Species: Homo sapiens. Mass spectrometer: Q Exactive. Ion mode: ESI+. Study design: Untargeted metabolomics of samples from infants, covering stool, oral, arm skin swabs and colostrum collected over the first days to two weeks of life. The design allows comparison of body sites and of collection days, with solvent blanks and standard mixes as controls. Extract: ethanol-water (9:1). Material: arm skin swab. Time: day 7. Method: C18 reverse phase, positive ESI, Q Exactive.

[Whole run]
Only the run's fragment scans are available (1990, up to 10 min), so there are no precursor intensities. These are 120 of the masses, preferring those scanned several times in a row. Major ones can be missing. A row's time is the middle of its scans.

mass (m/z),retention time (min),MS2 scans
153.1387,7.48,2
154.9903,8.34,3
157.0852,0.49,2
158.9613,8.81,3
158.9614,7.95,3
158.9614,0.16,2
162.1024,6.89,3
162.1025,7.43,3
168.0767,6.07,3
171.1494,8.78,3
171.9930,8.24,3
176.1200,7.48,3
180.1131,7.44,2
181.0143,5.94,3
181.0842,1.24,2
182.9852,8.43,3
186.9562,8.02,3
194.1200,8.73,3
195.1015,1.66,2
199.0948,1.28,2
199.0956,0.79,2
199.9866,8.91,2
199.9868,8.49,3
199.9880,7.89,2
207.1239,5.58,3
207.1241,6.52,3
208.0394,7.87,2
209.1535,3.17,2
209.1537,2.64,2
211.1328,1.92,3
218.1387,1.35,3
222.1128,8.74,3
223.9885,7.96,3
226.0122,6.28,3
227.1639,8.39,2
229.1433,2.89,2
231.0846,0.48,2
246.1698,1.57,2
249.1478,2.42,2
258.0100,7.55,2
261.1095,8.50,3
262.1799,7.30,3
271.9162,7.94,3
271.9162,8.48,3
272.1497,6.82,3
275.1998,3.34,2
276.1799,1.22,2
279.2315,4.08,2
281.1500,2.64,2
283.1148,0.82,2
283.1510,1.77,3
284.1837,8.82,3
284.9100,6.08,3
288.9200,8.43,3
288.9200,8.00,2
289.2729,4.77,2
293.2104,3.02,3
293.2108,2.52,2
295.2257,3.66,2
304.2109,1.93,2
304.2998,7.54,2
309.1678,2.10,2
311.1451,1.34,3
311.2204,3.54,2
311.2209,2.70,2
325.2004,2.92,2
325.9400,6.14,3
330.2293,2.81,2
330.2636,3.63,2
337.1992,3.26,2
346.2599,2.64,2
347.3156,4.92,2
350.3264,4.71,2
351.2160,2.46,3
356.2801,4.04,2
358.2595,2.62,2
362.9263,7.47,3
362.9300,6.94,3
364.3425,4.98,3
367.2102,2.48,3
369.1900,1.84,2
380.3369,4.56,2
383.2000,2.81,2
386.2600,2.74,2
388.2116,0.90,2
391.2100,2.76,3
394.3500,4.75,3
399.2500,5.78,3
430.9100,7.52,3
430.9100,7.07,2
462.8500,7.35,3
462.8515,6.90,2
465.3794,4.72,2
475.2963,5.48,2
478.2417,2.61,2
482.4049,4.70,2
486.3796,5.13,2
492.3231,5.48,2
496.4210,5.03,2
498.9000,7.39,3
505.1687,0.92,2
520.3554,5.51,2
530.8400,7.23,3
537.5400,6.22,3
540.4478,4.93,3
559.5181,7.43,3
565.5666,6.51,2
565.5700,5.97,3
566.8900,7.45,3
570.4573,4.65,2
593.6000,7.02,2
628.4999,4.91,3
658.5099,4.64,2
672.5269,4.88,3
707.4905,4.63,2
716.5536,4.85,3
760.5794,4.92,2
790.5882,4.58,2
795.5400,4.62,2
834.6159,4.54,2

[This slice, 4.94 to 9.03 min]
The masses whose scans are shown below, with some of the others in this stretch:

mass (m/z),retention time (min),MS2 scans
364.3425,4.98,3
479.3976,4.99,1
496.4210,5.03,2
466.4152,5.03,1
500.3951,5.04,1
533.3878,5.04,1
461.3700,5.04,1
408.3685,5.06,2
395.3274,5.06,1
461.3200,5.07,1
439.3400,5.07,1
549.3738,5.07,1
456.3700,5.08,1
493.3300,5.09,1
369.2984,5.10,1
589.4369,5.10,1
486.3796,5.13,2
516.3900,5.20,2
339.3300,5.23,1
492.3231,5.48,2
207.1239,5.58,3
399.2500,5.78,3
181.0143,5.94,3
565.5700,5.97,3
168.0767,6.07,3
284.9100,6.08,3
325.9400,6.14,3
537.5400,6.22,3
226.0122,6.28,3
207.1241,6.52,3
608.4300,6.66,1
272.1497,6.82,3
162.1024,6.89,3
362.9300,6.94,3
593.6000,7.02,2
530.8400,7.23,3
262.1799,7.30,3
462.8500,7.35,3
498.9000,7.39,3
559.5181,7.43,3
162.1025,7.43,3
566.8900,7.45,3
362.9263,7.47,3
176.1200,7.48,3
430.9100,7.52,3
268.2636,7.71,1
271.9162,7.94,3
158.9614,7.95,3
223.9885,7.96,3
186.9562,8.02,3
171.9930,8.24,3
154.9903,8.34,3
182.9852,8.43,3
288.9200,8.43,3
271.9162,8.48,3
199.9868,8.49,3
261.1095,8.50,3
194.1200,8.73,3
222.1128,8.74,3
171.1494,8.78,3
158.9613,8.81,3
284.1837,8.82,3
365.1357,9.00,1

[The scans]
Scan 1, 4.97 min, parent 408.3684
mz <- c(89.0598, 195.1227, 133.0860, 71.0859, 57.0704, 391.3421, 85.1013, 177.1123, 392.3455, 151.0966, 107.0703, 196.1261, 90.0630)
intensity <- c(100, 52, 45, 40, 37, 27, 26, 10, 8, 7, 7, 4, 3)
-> [M+NH4]+ of C22H46O5; a weak lead is 2-[2-[2-(2-tetradecoxyethoxy)ethoxy]ethoxy]ethanol, CCCCCCCCCCCCCCOCCOCCOCCOCCO or something close to it. Likely class: Organooxygen compounds.
Assigned peaks: 391.3421 = C22H47O5+ loss of NH3 | 195.1227 = C8H19O5+ | 151.0966 = C6H15O4+ | 107.0703 = C4H11O3+ | 85.1013 = C6H13+ | 71.0859 = C5H11+ | 57.0704 = C4H9+

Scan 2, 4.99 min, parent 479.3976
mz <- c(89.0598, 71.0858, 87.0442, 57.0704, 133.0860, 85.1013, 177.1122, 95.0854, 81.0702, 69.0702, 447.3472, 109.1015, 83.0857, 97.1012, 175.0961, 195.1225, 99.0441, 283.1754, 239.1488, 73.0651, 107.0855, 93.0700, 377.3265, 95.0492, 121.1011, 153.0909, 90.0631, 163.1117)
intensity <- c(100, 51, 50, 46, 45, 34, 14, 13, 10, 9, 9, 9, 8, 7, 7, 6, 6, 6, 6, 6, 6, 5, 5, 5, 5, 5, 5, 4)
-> [M+H]+ of C26H54O7; a weak lead is 3,6,9,12,15,18-Hexaoxadotriacontan-1-ol, CCCCCCCCCCCCCCOCCOCCOCCOCCOCCOCCO or something close to it. Likely class: Organooxygen compounds. This scan alone may not settle the call.
Assigned peaks: 377.3265 = C21H45O5+ | 283.1754 = C12H27O7+ | 239.1488 = C10H23O6+ | 195.1225 = C8H19O5+ | 175.0961 = C8H15O4+ | 163.1117 = C11H15O+ | 153.0909 = C9H13O2+ | 109.1015 = C8H13+ | 107.0855 = C8H11+ | 99.0441 = C5H7O2+ | 97.1012 = C7H13+ | 95.0854 = C7H11+ | 95.0492 = C6H7O+ | 93.0700 = C7H9+ | 87.0442 = C4H7O2+ | 85.1013 = C6H13+ | 83.0857 = C6H11+ | 81.0702 = C6H9+ | 73.0651 = C4H9O+ | 71.0858 = C5H11+ | 69.0702 = C5H9+ | 57.0704 = C4H9+

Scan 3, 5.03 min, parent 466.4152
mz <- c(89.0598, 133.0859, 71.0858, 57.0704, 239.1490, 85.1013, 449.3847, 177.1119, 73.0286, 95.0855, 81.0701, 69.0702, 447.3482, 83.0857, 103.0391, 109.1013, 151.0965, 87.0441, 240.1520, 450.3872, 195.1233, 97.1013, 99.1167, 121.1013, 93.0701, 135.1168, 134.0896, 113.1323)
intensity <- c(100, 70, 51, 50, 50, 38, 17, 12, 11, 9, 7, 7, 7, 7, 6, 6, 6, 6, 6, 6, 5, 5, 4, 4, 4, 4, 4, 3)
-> By mass alone: 109.1013 C8H13+, 103.0391 C4H7O3+, 97.1013 C7H13+, 95.0855 C7H11+, 89.0598 C4H9O2+, 87.0441 C4H7O2+, 85.1013 C6H13+, 83.0857 C6H11+, 81.0701 C6H9+, 73.0286 C3H5O2+, 71.0858 C5H11+, 69.0702 C5H9+, 57.0704 C4H9+. Possible markers: 89.0598 (polyethylene glycol unit).

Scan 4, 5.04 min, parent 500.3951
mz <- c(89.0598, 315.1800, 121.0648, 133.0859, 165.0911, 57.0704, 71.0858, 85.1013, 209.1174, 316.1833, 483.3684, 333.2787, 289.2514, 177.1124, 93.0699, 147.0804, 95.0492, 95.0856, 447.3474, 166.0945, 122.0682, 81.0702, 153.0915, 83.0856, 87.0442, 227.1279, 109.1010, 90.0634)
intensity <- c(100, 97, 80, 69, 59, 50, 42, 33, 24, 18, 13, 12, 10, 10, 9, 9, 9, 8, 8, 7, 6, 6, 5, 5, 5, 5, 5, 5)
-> [M+NH4]+ of C28H50O6; a weak lead is CCCCCCCCCCCCc1ccc(OCCOCCOCCOCCOCCO)cc1 or something close to it. Likely class: Benzene and substituted derivatives.
Assigned peaks: 483.3684 = C28H51O6+ loss of NH3 | 447.3474 = C28H47O4+ loss of 2 H2O + NH3 | 315.1800 = C16H27O6+ | 227.1279 = C12H19O4+ | 209.1174 = C12H17O3+ | 165.0911 = C10H13O2+ | 153.0915 = C9H13O2+ | 147.0804 = C10H11O+ | 121.0648 = C8H9O+ | 109.1010 = C8H13+ | 95.0856 = C7H11+ | 95.0492 = C6H7O+ | 93.0699 = C7H9+ | 87.0442 = C4H7O2+ | 85.1013 = C6H13+ | 83.0856 = C6H11+ | 81.0702 = C6H9+ | 71.0858 = C5H11+ | 57.0704 = C4H9+
Possible structures for C28H50O6 [M+NH4]+ (probability): CCCCCCCCCCCCc1ccc(OCCOCCOCCOCCOCCO)cc1, p=0.17 | CCCCCCCCCC(C)(C)c1ccc(OCCOCCOCCOCCOCCO)cc1 (in silico), p=0.05 | other, p=0.78

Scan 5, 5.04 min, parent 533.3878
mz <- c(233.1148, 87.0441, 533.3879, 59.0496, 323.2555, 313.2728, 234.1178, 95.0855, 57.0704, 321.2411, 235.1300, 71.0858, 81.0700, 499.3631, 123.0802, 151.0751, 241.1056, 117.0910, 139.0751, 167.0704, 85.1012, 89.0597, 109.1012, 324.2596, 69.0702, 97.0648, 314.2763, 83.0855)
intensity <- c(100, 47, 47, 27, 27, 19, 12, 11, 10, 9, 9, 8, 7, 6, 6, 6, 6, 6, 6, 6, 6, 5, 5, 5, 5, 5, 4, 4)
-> By mass alone: 109.1012 C8H13+, 95.0855 C7H11+, 89.0597 C4H9O2+, 87.0441 C4H7O2+, 85.1012 C6H13+, 81.0700 C6H9+, 71.0858 C5H11+, 69.0702 C5H9+, 59.0496 C3H7O+, 57.0704 C4H9+.

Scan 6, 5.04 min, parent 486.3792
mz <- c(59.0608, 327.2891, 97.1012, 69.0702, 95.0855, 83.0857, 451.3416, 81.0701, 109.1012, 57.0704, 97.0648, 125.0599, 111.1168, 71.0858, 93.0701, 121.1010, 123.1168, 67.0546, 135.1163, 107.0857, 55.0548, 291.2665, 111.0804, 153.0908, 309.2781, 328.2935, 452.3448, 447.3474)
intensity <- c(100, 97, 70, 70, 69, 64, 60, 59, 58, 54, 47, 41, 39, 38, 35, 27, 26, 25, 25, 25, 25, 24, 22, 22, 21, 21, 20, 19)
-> Tentative composition C27H52NO6+.
Assigned peaks: 451.3416 = C27H47O5+ loss of H2O + NH3 | 327.2891 = C20H39O3+ | 309.2781 = C20H37O2+ | 291.2665 = C20H35O+ | 153.0908 = C9H13O2+ | 135.1163 = C10H15+ | 125.0599 = C7H9O2+ | 123.1168 = C9H15+ | 111.1168 = C8H15+ | 111.0804 = C7H11O+ | 109.1012 = C8H13+ | 107.0857 = C8H11+ | 97.1012 = C7H13+ | 97.0648 = C6H9O+ | 95.0855 = C7H11+ | 93.0701 = C7H9+ | 83.0857 = C6H11+ | 81.0701 = C6H9+ | 71.0858 = C5H11+ | 69.0702 = C5H9+ | 67.0546 = C5H7+ | 57.0704 = C4H9+ | 55.0548 = C4H7+

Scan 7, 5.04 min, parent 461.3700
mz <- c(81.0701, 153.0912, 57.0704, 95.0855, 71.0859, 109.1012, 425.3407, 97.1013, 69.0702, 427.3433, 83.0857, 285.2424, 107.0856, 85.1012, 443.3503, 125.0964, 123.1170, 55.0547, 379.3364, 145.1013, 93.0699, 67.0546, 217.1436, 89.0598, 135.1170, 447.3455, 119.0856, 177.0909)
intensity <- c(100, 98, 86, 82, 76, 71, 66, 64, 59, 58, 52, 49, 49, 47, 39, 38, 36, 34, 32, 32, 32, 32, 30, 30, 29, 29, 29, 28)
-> By mass alone: 145.1013 C11H13+, 135.1170 C10H15+, 123.1170 C9H15+, 119.0856 C9H11+, 109.1012 C8H13+, 107.0856 C8H11+, 97.1013 C7H13+, 95.0855 C7H11+, 93.0699 C7H9+, 89.0598 C4H9O2+, 85.1012 C6H13+, 83.0857 C6H11+, 81.0701 C6H9+, 71.0859 C5H11+, 69.0702 C5H9+, 67.0546 C5H7+, 57.0704 C4H9+, 55.0547 C4H7+. Possible markers: 89.0598 (polyethylene glycol unit).

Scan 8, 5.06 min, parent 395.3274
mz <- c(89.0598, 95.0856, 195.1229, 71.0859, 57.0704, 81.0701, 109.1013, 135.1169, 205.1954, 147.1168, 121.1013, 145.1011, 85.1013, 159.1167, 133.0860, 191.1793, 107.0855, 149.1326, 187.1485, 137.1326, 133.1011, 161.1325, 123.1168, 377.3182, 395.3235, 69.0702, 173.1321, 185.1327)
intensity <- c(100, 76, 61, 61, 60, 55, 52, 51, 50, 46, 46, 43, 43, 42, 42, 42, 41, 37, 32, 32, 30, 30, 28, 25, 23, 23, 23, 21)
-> Mass differences fit H2O to 377.3182. By mass alone: 161.1325 C12H17+, 159.1167 C12H15+, 149.1326 C11H17+, 147.1168 C11H15+, 145.1011 C11H13+, 137.1326 C10H17+, 135.1169 C10H15+, 133.1011 C10H13+, 123.1168 C9H15+, 109.1013 C8H13+, 107.0855 C8H11+, 95.0856 C7H11+, 89.0598 C4H9O2+, 85.1013 C6H13+, 81.0701 C6H9+, 71.0859 C5H11+, 69.0702 C5H9+, 57.0704 C4H9+. Possible markers: 89.0598 (polyethylene glycol unit).

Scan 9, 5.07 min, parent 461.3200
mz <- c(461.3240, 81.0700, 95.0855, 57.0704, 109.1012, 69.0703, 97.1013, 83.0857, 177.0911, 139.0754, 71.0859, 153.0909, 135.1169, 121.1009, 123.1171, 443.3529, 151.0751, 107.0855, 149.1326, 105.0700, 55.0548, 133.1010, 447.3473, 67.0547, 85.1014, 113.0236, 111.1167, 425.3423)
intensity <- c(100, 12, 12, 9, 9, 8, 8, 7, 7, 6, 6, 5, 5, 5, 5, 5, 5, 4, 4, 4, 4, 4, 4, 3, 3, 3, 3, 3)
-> Mass differences fit HCl to 425.3423. By mass alone: 149.1326 C11H17+, 135.1169 C10H15+, 133.1010 C10H13+, 123.1171 C9H15+, 113.0236 C5H5O3+, 111.1167 C8H15+, 109.1012 C8H13+, 107.0855 C8H11+, 105.0700 C8H9+, 97.1013 C7H13+, 95.0855 C7H11+, 85.1014 C6H13+, 83.0857 C6H11+, 81.0700 C6H9+, 71.0859 C5H11+, 69.0703 C5H9+, 67.0547 C5H7+, 57.0704 C4H9+, 55.0548 C4H7+.

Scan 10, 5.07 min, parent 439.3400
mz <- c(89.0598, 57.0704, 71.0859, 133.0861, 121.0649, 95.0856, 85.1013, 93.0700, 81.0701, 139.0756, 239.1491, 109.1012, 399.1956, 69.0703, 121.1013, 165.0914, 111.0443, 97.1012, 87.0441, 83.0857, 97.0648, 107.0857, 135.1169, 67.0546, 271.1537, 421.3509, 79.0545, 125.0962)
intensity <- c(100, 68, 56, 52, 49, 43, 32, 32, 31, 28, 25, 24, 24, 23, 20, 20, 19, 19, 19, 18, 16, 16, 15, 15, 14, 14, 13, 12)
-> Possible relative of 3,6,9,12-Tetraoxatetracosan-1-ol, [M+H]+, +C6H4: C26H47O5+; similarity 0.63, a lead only. By mass alone: 135.1169 C10H15+, 109.1012 C8H13+, 107.0857 C8H11+, 97.1012 C7H13+, 95.0856 C7H11+, 93.0700 C7H9+, 89.0598 C4H9O2+, 87.0441 C4H7O2+, 85.1013 C6H13+, 83.0857 C6H11+, 81.0701 C6H9+, 79.0545 C6H7+, 71.0859 C5H11+, 69.0703 C5H9+, 67.0546 C5H7+, 57.0704 C4H9+. Possible markers: 89.0598 (polyethylene glycol unit).

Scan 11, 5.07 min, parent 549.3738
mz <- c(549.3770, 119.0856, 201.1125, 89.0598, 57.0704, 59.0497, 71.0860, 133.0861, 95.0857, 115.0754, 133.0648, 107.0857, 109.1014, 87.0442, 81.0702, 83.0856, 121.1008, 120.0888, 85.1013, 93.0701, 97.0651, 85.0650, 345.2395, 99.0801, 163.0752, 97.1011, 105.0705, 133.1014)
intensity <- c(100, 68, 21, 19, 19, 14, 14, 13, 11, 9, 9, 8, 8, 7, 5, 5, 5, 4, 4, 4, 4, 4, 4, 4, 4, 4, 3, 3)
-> Ion C30H54NaO7+, likely [M+Na]+ of C30H54O7; structure open. Another ion of the same compound would help confirm this.
Assigned peaks: 549.3770 = precursor | 345.2395 = C20H34NaO3+ | 201.1125 = C10H17O4+ | 163.0752 = C10H11O2+ | 133.1014 = C10H13+ | 133.0648 = C9H9O+ | 119.0856 = C9H11+ | 115.0754 = C6H11O2+ | 109.1014 = C8H13+ | 107.0857 = C8H11+ | 105.0705 = C8H9+ | 99.0801 = C6H11O+ | 97.1011 = C7H13+ | 97.0651 = C6H9O+ | 95.0857 = C7H11+ | 93.0701 = C7H9+ | 87.0442 = C4H7O2+ | 85.1013 = C6H13+ | 85.0650 = C5H9O+ | 83.0856 = C6H11+ | 81.0702 = C6H9+ | 71.0860 = C5H11+ | 59.0497 = C3H7O+ | 57.0704 = C4H9+

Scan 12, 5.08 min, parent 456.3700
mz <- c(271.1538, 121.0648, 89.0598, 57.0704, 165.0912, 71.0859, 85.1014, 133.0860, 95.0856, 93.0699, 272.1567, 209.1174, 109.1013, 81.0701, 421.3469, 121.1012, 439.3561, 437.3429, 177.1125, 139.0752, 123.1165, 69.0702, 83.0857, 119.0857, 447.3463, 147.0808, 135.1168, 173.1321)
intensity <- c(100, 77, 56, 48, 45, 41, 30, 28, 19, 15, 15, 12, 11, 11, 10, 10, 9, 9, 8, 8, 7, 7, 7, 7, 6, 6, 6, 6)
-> By mass alone: 135.1168 C10H15+, 123.1165 C9H15+, 119.0857 C9H11+, 109.1013 C8H13+, 95.0856 C7H11+, 93.0699 C7H9+, 89.0598 C4H9O2+, 85.1014 C6H13+, 83.0857 C6H11+, 81.0701 C6H9+, 71.0859 C5H11+, 69.0702 C5H9+, 57.0704 C4H9+. Possible markers: 89.0598 (polyethylene glycol unit).

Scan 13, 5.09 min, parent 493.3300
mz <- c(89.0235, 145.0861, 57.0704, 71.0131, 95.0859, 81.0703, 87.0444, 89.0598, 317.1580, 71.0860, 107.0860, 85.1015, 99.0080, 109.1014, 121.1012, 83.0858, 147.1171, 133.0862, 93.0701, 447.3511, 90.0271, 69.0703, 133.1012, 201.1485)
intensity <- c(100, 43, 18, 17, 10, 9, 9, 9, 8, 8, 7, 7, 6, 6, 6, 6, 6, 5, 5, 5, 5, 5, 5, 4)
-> Tentative composition C30H46NaO4+. This scan alone may not settle the call.
Assigned peaks: 201.1485 = C11H21O3+ | 147.1171 = C11H15+ | 145.0861 = C7H13O3+ | 133.1012 = C10H13+ | 109.1014 = C8H13+ | 107.0860 = C8H11+ | 99.0080 = C4H3O3+ | 95.0859 = C7H11+ | 93.0701 = C7H9+ | 89.0235 = C3H5O3+ | 87.0444 = C4H7O2+ | 85.1015 = C6H13+ | 83.0858 = C6H11+ | 81.0703 = C6H9+ | 71.0860 = C5H11+ | 71.0131 = C3H3O2+ | 69.0703 = C5H9+ | 57.0704 = C4H9+
Possible structures for C30H46O4 [M+Na]+ (probability): enoxolone, CC1(C(=O)O)CCC2(C)CCC3(C)C(=CC(=O)C4C5(C)CCC(O)C(C)(C)C5CCC43C)C2C1, p=0.15 | other, p=0.85

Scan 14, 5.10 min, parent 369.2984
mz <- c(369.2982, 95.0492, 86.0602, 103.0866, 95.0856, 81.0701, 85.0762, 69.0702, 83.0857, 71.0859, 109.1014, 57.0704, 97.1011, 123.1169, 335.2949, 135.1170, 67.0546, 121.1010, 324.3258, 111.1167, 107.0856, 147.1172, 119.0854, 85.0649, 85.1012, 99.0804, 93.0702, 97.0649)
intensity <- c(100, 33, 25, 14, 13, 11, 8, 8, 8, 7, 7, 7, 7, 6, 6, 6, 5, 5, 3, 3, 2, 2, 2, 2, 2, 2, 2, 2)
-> Tentative composition C22H41O4+. This scan alone may not settle the call.
Assigned peaks: 369.2982 = precursor | 147.1172 = C11H15+ | 135.1170 = C10H15+ | 123.1169 = C9H15+ | 119.0854 = C9H11+ | 111.1167 = C8H15+ | 109.1014 = C8H13+ | 107.0856 = C8H11+ | 99.0804 = C6H11O+ | 97.1011 = C7H13+ | 97.0649 = C6H9O+ | 95.0856 = C7H11+ | 95.0492 = C6H7O+ | 93.0702 = C7H9+ | 85.1012 = C6H13+ | 85.0649 = C5H9O+ | 83.0857 = C6H11+ | 81.0701 = C6H9+ | 71.0859 = C5H11+ | 69.0702 = C5H9+ | 67.0546 = C5H7+ | 57.0704 = C4H9+

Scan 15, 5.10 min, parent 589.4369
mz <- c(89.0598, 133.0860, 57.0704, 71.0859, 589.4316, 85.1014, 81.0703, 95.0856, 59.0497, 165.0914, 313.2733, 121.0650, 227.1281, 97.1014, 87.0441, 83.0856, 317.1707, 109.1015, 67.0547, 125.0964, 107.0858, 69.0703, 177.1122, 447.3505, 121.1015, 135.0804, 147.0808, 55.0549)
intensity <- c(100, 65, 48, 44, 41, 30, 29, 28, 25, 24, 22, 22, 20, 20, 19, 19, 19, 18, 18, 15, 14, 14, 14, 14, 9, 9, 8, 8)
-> By mass alone: 109.1015 C8H13+, 107.0858 C8H11+, 97.1014 C7H13+, 95.0856 C7H11+, 89.0598 C4H9O2+, 87.0441 C4H7O2+, 85.1014 C6H13+, 83.0856 C6H11+, 81.0703 C6H9+, 71.0859 C5H11+, 69.0703 C5H9+, 67.0547 C5H7+, 59.0497 C3H7O+, 57.0704 C4H9+, 55.0549 C4H7+. Possible markers: 89.0598 (polyethylene glycol unit).

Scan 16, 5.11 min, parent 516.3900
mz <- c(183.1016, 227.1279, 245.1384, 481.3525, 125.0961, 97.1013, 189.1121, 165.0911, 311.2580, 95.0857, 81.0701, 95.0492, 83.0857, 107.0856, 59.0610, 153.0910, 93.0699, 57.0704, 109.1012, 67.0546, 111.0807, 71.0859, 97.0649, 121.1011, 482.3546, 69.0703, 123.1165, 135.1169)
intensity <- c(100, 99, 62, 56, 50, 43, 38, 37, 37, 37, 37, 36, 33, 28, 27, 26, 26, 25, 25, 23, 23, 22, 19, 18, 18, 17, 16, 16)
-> Tentative composition C28H54NO7+.
Assigned peaks: 481.3525 = C28H49O6+ loss of H2O + NH3 | 311.2580 = C19H35O3+ | 245.1384 = C12H21O5+ | 227.1279 = C12H19O4+ | 189.1121 = C9H17O4+ | 183.1016 = C10H15O3+ | 165.0911 = C10H13O2+ | 153.0910 = C9H13O2+ | 135.1169 = C10H15+ | 123.1165 = C9H15+ | 111.0807 = C7H11O+ | 109.1012 = C8H13+ | 107.0856 = C8H11+ | 97.1013 = C7H13+ | 97.0649 = C6H9O+ | 95.0857 = C7H11+ | 95.0492 = C6H7O+ | 93.0699 = C7H9+ | 83.0857 = C6H11+ | 81.0701 = C6H9+ | 71.0859 = C5H11+ | 69.0703 = C5H9+ | 67.0546 = C5H7+ | 57.0704 = C4H9+

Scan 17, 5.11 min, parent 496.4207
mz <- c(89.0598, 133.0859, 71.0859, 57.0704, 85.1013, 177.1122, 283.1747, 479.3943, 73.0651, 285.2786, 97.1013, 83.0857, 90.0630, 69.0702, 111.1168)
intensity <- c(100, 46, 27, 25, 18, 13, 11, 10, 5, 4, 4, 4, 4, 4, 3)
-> Appears at about the same time as scan 2, and together they fit one molecule, C26H54O7, as [M+H]+ there and [M+NH4]+ here. [M+NH4]+ of C26H54O7; a weak lead is 3,6,9,12,15,18-Hexaoxadotriacontan-1-ol, CCCCCCCCCCCCCCOCCOCCOCCOCCOCCOCCO or something close to it. Likely class: Organooxygen compounds.
Assigned peaks: 479.3943 = C26H55O7+ loss of NH3 | 283.1747 = C12H27O7+ | 97.1013 = C7H13+ | 85.1013 = C6H13+ | 83.0857 = C6H11+ | 73.0651 = C4H9O+ | 71.0859 = C5H11+ | 57.0704 = C4H9+

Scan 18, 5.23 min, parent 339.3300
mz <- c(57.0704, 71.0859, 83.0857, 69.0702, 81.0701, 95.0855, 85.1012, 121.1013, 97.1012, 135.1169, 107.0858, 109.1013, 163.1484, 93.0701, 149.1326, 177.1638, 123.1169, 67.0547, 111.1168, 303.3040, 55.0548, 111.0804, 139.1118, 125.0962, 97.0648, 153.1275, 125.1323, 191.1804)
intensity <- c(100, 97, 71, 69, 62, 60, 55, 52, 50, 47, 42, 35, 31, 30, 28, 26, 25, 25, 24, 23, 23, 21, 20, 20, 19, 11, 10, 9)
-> By mass alone: 135.1169 C10H15+, 125.1323 C9H17+, 123.1169 C9H15+, 111.1168 C8H15+, 109.1013 C8H13+, 107.0858 C8H11+, 97.1012 C7H13+, 95.0855 C7H11+, 93.0701 C7H9+, 85.1012 C6H13+, 83.0857 C6H11+, 81.0701 C6H9+, 71.0859 C5H11+, 69.0702 C5H9+, 67.0547 C5H7+, 57.0704 C4H9+, 55.0548 C4H7+.

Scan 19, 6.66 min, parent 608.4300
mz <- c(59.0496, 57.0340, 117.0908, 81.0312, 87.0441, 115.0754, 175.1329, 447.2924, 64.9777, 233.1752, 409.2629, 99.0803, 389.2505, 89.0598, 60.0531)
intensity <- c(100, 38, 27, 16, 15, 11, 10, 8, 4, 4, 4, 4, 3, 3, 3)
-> By mass alone: 87.0441 C4H7O2+, 59.0496 C3H7O+, 57.0340 C3H5O+.

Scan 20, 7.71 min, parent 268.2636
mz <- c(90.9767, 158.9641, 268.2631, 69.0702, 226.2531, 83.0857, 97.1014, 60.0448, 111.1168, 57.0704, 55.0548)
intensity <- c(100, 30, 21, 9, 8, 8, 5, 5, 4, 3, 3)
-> Tentative composition C17H34NO+. Much of the strong signal is not assigned to this ion.

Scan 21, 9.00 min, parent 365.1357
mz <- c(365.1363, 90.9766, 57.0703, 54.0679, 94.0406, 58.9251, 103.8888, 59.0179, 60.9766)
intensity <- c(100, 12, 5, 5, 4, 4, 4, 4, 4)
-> The ion is C20H22NaO5+. Another ion of the same compound would help confirm this.

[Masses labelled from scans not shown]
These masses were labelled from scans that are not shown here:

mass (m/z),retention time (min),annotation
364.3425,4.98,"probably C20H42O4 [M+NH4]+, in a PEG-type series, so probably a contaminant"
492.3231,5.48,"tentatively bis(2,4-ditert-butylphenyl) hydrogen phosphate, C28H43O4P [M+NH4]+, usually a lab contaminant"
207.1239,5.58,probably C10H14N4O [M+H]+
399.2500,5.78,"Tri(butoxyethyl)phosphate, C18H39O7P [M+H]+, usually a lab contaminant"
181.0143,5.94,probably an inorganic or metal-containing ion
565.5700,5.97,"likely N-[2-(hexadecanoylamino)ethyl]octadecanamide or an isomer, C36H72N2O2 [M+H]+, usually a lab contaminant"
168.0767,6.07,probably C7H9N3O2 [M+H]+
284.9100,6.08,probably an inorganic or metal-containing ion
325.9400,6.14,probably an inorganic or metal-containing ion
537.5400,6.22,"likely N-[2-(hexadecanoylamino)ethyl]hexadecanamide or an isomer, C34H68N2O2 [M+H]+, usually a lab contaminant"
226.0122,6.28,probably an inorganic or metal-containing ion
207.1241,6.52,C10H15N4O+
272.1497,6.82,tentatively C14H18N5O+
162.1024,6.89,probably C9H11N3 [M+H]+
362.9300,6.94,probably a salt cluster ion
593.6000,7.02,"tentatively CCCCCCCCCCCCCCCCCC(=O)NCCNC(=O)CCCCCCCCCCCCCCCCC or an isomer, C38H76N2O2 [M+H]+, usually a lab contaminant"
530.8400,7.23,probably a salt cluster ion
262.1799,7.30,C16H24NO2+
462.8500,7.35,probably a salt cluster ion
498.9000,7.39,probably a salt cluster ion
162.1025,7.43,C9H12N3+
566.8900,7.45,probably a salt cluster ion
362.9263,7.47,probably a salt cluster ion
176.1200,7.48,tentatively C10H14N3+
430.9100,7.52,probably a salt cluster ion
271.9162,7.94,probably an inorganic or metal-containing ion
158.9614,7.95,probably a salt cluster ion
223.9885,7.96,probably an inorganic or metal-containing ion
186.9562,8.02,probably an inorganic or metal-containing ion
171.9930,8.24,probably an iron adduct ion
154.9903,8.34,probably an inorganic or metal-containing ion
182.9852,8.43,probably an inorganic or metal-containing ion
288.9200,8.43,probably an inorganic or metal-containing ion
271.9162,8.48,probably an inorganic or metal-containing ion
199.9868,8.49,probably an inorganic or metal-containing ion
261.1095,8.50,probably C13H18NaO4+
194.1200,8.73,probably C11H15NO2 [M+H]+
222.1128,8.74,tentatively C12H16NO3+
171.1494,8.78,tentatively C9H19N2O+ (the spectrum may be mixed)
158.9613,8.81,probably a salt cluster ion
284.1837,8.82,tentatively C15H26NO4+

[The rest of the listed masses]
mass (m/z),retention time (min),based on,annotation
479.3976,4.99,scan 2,"tentatively 3,6,9,12,15,18-Hexaoxadotriacontan-1-ol or an isomer, C26H54O7 [M+H]+, usually a lab contaminant"
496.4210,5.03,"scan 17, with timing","probably [M+NH4]+ of the molecule that gives 479.3976 (tentatively 3,6,9,12,15,18-Hexaoxadotriacontan-1-ol or an isomer), usually a lab contaminant"
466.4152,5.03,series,"probably an ethoxylated polymer, in a series with steps of C2H4O"
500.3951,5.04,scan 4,"tentatively CCCCCCCCCCCCc1ccc(OCCOCCOCCOCCOCCO)cc1 or an isomer, C28H50O6 [M+NH4]+, usually a lab contaminant"
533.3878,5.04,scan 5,not assigned
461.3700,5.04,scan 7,not assigned
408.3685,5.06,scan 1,"tentatively 2-[2-[2-(2-tetradecoxyethoxy)ethoxy]ethoxy]ethanol or an isomer, C22H46O5 [M+NH4]+, usually a lab contaminant"
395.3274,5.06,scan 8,not assigned
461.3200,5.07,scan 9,not assigned
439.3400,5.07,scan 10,not assigned
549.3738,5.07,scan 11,probably C30H54O7 [M+Na]+
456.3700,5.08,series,"probably an ethoxylated polymer, in a series with steps of C2H4O"
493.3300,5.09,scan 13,tentatively C30H46NaO4+
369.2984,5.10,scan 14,tentatively C22H41O4+
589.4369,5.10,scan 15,not assigned
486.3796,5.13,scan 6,tentatively C27H52NO6+
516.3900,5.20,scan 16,tentatively C28H54NO7+
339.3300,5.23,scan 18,not assigned
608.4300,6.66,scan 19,not assigned
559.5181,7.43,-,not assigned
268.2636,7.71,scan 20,tentatively C17H34NO+ (the spectrum may be mixed)
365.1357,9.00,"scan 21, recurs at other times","probably C20H22NaO5+ (perhaps background, or a peak's tail)"

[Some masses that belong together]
- At 4.99 min, 2 masses probably come from one molecule, tentatively 3,6,9,12,15,18-Hexaoxadotriacontan-1-ol or an isomer (C26H54O7), usually a lab contaminant: 479.3976 [M+H]+ and 496.4210 [M+NH4]+.